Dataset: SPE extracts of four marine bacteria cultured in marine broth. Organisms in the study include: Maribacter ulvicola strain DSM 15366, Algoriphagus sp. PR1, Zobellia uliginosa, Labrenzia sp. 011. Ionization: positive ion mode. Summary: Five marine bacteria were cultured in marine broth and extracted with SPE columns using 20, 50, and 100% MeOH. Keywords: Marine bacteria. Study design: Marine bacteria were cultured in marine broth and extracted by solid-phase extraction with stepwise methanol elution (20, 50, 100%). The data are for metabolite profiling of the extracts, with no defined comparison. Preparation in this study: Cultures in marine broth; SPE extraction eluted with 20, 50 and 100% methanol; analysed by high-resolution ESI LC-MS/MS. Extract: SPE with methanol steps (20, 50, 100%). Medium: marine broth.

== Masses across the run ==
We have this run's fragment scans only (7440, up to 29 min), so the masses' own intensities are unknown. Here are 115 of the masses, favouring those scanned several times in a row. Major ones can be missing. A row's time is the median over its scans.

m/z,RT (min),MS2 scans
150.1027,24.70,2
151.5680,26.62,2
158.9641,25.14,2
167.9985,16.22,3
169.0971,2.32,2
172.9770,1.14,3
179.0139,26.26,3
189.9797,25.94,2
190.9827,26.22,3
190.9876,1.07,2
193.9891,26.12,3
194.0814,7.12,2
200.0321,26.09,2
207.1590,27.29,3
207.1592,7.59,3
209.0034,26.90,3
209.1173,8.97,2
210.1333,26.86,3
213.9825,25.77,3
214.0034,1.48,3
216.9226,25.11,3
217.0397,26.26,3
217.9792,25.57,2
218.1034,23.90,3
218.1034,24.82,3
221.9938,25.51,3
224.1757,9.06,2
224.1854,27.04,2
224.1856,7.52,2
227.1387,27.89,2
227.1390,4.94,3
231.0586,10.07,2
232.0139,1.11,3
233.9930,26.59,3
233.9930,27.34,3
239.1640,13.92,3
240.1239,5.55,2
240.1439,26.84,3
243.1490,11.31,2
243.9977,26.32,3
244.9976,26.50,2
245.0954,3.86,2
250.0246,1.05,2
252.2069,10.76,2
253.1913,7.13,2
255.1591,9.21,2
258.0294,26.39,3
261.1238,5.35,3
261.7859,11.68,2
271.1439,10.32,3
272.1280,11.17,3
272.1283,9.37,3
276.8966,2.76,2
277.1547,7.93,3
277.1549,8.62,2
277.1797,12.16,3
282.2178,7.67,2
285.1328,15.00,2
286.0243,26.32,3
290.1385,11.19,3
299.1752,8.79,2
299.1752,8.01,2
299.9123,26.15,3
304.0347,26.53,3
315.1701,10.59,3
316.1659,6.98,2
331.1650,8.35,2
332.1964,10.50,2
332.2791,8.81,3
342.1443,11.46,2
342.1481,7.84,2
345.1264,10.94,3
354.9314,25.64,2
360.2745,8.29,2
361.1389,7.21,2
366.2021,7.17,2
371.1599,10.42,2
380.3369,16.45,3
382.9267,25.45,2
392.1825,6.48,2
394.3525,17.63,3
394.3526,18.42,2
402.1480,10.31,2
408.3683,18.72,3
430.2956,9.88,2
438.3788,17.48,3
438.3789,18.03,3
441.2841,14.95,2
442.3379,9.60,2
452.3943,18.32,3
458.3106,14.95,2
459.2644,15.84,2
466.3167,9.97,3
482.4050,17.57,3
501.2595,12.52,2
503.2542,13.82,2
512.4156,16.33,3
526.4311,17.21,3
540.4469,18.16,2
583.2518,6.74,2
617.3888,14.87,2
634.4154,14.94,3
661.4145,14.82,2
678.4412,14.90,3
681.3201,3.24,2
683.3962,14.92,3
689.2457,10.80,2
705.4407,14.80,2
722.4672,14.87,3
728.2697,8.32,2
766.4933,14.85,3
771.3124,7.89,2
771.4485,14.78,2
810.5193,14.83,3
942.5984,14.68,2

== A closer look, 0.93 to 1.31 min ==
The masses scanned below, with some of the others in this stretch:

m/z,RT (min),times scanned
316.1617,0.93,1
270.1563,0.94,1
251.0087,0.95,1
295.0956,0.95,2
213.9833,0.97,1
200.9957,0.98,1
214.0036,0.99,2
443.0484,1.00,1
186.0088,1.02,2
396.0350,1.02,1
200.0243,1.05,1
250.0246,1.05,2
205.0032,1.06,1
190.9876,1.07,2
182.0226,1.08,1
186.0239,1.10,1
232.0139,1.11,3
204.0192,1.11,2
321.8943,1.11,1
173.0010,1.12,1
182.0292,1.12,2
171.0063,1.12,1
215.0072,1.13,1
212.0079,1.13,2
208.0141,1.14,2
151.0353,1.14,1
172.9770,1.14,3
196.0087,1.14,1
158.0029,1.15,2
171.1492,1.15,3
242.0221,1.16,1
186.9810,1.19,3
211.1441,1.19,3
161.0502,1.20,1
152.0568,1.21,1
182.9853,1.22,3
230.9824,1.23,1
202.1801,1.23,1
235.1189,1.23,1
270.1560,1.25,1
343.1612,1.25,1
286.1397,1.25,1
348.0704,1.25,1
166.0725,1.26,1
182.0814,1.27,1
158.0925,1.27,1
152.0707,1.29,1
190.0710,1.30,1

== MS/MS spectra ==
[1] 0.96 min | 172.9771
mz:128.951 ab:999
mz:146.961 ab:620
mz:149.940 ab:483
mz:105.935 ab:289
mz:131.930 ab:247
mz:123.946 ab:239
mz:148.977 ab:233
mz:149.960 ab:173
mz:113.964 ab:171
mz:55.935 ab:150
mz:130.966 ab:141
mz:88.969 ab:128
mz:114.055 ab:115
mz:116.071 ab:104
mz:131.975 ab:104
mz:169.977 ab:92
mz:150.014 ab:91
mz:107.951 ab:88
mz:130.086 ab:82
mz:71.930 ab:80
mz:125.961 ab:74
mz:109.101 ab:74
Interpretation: Likely inorganic or metal-containing ion. Estimated probability 0.80.

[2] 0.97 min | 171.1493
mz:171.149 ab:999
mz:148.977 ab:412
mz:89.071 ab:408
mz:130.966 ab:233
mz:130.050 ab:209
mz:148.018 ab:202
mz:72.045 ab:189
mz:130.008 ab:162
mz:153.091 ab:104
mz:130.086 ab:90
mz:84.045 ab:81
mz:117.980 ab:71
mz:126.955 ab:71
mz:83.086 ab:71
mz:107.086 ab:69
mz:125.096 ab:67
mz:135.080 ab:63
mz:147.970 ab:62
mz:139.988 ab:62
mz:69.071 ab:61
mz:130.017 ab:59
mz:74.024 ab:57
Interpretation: Tentative composition C9H19N2O+. A better scan would help confirm this.

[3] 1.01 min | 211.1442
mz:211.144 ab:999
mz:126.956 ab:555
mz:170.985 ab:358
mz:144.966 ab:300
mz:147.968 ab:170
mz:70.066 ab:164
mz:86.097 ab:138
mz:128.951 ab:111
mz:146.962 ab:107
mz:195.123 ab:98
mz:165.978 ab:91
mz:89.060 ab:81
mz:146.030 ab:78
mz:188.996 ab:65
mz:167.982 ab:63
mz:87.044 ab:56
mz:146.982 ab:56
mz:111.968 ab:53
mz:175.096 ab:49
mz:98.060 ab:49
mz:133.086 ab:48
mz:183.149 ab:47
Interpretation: Likely formula C11H18N2O2 ([M+H]+, ion C11H19N2O2+). Much of the strong signal is not assigned to this ion.

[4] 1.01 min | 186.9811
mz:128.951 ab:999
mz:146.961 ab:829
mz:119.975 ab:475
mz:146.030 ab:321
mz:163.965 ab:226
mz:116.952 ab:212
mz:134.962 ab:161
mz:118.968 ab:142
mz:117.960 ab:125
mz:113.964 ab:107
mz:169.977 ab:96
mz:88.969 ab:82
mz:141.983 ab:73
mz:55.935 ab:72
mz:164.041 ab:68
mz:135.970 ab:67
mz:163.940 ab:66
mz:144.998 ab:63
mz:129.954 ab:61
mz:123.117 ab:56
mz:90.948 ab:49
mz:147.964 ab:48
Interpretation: Likely inorganic or metal-containing ion. Estimated probability 0.80.

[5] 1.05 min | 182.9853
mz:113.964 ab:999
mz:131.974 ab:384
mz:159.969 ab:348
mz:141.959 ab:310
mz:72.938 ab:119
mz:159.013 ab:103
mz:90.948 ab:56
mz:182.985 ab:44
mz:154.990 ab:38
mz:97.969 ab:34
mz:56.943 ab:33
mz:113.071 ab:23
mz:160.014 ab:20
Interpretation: Likely inorganic or metal-containing ion. Estimated probability 0.80.

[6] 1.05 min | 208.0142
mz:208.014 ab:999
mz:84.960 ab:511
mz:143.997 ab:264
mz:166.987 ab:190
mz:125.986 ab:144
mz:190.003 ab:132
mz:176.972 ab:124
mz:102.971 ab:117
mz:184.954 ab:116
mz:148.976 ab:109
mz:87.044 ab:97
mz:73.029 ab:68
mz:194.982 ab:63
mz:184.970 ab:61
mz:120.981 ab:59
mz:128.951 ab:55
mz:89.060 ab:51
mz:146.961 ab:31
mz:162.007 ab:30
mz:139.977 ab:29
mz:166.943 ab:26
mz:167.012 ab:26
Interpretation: Precursor loses H2O to 190.003, CH5N to 176.972. Low-mass fragments fit 73.029 C3H5O2+. Formula: undetermined. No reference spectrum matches.

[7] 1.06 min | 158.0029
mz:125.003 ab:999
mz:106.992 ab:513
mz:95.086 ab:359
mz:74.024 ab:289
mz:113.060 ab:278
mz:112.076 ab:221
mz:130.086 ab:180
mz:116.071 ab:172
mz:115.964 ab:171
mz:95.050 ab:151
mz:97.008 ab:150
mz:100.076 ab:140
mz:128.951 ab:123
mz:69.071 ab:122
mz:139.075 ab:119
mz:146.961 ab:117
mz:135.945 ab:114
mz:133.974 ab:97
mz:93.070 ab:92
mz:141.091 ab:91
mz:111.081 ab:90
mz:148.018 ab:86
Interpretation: Formula: undetermined. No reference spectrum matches.

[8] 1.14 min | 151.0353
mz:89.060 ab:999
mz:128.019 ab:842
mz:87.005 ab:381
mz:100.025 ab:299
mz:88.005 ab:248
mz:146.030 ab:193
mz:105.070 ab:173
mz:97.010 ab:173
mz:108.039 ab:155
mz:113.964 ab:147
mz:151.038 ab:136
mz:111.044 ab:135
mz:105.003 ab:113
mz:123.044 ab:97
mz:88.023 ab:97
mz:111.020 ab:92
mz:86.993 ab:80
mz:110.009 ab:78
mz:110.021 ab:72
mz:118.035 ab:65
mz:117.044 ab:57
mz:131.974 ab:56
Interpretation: Low-mass fragments fit 111.044 C6H7O2+. Formula: undetermined. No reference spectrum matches.

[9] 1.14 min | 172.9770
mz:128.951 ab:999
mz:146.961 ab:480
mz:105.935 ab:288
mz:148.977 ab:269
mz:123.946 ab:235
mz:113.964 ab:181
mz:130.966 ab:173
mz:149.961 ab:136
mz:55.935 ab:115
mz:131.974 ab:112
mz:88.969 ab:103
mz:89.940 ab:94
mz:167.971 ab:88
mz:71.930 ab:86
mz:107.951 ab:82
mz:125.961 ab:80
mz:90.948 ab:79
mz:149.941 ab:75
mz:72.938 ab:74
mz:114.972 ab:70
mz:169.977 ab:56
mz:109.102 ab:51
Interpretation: Likely inorganic or metal-containing ion. Estimated probability 0.80.

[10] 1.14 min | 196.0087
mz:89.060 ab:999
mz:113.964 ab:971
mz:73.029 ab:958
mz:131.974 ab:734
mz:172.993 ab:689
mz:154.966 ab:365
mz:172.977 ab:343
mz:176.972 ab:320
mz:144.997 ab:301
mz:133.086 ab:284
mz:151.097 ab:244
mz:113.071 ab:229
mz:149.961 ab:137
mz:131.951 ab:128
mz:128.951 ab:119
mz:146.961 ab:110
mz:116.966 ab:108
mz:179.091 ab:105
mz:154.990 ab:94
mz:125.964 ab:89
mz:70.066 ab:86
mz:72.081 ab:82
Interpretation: Candidate ion formulas, none certain: C5H10NO3S2+, score 0.08. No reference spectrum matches.

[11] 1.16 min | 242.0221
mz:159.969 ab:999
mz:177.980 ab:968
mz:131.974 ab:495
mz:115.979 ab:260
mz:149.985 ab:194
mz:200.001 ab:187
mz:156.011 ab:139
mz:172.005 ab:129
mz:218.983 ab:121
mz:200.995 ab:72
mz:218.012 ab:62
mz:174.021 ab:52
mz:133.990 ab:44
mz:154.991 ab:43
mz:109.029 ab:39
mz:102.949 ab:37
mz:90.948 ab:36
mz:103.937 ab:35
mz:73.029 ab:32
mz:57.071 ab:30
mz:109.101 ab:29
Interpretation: Likely inorganic or metal-containing ion. Estimated probability 0.80.

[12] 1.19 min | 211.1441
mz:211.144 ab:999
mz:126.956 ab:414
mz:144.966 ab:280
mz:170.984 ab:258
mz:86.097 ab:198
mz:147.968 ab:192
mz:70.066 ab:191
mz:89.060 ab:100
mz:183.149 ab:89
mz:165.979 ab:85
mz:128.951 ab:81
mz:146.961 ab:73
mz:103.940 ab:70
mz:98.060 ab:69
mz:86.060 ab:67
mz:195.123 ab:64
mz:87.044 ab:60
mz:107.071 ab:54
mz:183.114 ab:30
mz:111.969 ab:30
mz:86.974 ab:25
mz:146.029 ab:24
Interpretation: Likely formula C11H18N2O2 ([M+H]+, ion C11H19N2O2+).

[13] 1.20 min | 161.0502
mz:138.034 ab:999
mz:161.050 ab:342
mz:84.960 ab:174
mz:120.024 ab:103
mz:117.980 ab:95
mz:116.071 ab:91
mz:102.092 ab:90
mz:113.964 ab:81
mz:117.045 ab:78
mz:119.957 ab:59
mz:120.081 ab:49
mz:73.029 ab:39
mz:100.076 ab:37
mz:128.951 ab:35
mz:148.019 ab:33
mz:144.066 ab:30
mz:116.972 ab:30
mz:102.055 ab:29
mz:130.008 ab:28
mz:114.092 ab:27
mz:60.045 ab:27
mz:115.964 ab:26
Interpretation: Low-mass fragments fit 116.071 C5H10NO2+. Formula: undetermined. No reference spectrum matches.

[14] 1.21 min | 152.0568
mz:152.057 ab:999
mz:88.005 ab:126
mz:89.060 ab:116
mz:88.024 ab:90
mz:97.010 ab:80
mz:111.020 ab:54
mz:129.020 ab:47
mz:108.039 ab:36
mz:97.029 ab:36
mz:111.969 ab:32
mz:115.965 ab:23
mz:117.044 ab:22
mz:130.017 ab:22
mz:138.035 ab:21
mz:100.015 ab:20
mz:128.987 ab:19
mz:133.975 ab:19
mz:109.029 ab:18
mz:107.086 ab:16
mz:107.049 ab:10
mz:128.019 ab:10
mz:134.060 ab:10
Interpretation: Tentative composition C5H6N5O+.

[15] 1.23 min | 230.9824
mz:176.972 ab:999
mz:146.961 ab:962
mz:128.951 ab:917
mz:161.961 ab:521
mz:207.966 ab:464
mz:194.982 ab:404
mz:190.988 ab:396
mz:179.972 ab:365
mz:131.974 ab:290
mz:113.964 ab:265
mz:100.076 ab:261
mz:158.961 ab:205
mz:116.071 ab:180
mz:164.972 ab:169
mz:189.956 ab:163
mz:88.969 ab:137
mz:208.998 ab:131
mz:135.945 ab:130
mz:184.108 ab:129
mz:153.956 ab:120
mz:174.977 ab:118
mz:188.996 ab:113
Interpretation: Likely inorganic or metal-containing ion. Estimated probability 0.65.

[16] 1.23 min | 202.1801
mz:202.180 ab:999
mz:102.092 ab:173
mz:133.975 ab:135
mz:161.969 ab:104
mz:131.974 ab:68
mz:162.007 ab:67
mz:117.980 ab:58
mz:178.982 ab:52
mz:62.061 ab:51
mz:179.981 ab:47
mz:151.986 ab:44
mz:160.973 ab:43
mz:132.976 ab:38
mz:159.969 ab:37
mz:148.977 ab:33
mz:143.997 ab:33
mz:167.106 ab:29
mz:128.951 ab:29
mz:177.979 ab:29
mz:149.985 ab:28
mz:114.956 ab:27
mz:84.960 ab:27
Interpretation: Likely formula C11H23NO2 ([M+H]+, ion C11H24NO2+).

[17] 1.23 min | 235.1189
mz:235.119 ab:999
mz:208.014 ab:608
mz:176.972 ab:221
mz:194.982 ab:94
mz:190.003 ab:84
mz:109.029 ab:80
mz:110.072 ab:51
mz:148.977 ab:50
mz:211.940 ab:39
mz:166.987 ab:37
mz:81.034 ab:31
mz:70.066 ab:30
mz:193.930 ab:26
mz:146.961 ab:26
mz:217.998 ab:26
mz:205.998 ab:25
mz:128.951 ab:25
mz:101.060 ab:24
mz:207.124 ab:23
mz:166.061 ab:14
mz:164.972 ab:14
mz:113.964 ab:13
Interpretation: Ion formula C11H15N4O2+; adduct and structure open.

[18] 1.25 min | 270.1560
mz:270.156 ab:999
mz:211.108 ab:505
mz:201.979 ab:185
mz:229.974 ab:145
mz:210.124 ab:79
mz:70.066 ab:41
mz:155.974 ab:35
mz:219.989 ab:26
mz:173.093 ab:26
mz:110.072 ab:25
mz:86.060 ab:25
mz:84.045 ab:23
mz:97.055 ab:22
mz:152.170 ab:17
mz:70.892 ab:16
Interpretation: Low-mass fragments fit 86.060 C4H8NO+, 70.066 C4H8N+. Formula: undetermined. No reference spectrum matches.

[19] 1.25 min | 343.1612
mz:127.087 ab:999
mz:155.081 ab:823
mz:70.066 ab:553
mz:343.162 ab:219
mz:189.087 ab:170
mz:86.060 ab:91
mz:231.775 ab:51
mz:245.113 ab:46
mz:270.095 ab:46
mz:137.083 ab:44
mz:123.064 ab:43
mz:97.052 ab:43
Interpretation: Likely formula C14H22N4O6 ([M+H]+, ion C14H23N4O6+). Estimated probability 0.99. Class: Carboxylic acids and derivatives.
Fragment ions: 343.162 C14H23N4O6+ precursor | 245.113 C10H17N2O5+ | 189.087 C7H13N2O4+ | 155.081 C7H11N2O2+ | 127.087 C6H11N2O+ | 86.060 C4H8NO+ | 70.066 C4H8N+
Ranked candidates for C14H22N4O6 [M+H]+: NCC(=O)N1CCCC1C(=O)N1CC(O)CC1C(=O)NCC(=O)O (in silico): 20% | none of these: 80%

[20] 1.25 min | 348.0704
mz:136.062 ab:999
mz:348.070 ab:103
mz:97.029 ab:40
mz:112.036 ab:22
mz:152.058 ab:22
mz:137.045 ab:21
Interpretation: Likely adenosine 5'-monophosphate, Nc1ncnc2c1ncn2C1OC(COP(=O)(O)O)C(O)C1O (C10H14N5O7P, [M+H]+). Estimated probability 0.81. Class: Purine nucleotides.
Fragment ions: 348.070 C10H15N5O7P+ precursor | 136.062 C5H6N5+ protonated adenine
Ranked candidates for C10H14N5O7P [M+H]+: adenosine 5'-monophosphate, Nc1ncnc2c1ncn2C1OC(COP(=O)(O)O)C(O)C1O: 81% | 3'-AMP, Nc1ncnc2c1ncn2C1OC(CO)C(OP(=O)(O)O)C1O: 3% | none of these: 16%

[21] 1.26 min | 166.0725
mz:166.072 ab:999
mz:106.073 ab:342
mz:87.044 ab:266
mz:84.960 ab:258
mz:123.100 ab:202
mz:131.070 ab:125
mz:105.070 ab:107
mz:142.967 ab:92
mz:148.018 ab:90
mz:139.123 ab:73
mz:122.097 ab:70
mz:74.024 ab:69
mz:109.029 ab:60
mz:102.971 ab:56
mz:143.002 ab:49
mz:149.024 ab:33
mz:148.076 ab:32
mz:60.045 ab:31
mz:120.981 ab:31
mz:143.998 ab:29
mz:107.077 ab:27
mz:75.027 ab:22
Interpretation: Tentative composition C6H8N5O+. The call may need more than this one scan.

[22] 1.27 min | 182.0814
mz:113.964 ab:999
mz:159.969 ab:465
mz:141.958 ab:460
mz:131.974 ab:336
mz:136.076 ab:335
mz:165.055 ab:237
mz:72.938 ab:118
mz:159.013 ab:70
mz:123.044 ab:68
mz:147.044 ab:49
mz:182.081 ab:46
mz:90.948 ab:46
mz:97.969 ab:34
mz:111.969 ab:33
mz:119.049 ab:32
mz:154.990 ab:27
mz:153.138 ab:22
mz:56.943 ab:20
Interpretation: Ion formula C9H12NO3+; adduct and structure open. Much of the strong signal is not assigned to this ion.

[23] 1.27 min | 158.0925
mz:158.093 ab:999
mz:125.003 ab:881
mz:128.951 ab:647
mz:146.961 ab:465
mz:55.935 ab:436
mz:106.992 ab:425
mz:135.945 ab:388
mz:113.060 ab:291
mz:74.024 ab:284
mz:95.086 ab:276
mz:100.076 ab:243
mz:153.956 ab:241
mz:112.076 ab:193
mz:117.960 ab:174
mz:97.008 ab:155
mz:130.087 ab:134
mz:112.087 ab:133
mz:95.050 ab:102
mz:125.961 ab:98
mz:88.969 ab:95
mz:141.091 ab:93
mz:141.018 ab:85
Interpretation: Tentative composition C6H12N3O2+. The call may need more than this one scan. Much of the strong signal is not assigned to this ion.

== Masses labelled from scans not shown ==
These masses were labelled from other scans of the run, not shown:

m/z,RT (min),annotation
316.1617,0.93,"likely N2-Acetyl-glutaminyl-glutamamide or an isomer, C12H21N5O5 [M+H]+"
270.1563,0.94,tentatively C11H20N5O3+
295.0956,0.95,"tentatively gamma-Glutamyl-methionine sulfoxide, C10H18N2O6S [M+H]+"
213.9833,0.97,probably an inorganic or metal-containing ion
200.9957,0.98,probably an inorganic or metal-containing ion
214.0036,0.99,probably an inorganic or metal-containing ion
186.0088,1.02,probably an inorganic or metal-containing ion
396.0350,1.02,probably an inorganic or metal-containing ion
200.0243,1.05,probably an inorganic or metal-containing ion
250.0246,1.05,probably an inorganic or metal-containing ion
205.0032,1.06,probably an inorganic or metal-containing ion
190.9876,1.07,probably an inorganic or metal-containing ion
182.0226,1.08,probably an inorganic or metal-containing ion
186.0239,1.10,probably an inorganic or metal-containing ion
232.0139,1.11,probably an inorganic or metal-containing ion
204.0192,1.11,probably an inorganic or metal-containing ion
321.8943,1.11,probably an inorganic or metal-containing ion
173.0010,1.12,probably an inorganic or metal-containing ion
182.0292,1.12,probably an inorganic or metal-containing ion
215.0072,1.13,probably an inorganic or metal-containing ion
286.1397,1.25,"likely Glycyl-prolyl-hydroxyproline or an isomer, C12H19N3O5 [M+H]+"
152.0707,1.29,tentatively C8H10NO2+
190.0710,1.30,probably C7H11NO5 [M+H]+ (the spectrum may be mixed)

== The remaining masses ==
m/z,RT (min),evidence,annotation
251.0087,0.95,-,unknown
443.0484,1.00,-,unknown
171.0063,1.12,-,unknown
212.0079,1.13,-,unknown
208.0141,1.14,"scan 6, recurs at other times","unknown (perhaps background, or a peak's tail)"
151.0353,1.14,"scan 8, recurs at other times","unknown (perhaps background, or a peak's tail)"
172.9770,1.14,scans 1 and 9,probably an inorganic or metal-containing ion
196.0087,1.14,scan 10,unknown
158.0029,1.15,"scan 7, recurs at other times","unknown (perhaps background, or a peak's tail)"
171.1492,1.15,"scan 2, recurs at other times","tentatively C9H19N2O+ (perhaps background, or a peak's tail)"
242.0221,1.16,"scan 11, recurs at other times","probably an inorganic or metal-containing ion (perhaps background, or a peak's tail)"
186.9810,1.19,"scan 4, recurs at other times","probably an inorganic or metal-containing ion (perhaps background, or a peak's tail)"
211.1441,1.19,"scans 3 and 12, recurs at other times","probably C11H18N2O2 [M+H]+ (the spectrum may be mixed) (perhaps background, or a peak's tail)"
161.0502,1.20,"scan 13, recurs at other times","unknown (perhaps background, or a peak's tail)"
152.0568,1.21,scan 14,tentatively C5H6N5O+
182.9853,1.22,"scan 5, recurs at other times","probably an inorganic or metal-containing ion (perhaps background, or a peak's tail)"
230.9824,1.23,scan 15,probably an inorganic or metal-containing ion
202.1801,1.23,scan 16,probably C11H23NO2 [M+H]+
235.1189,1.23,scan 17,probably C11H15N4O2+
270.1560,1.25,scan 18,unknown
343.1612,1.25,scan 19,probably C14H22N4O6 [M+H]+
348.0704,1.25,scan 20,"likely adenosine 5'-monophosphate, C10H14N5O7P [M+H]+"
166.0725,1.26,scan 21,tentatively C6H8N5O+
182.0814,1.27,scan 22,probably C9H12NO3+ (the spectrum may be mixed)
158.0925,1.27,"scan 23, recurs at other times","tentatively C6H12N3O2+ (the spectrum may be mixed) (perhaps background, or a peak's tail)"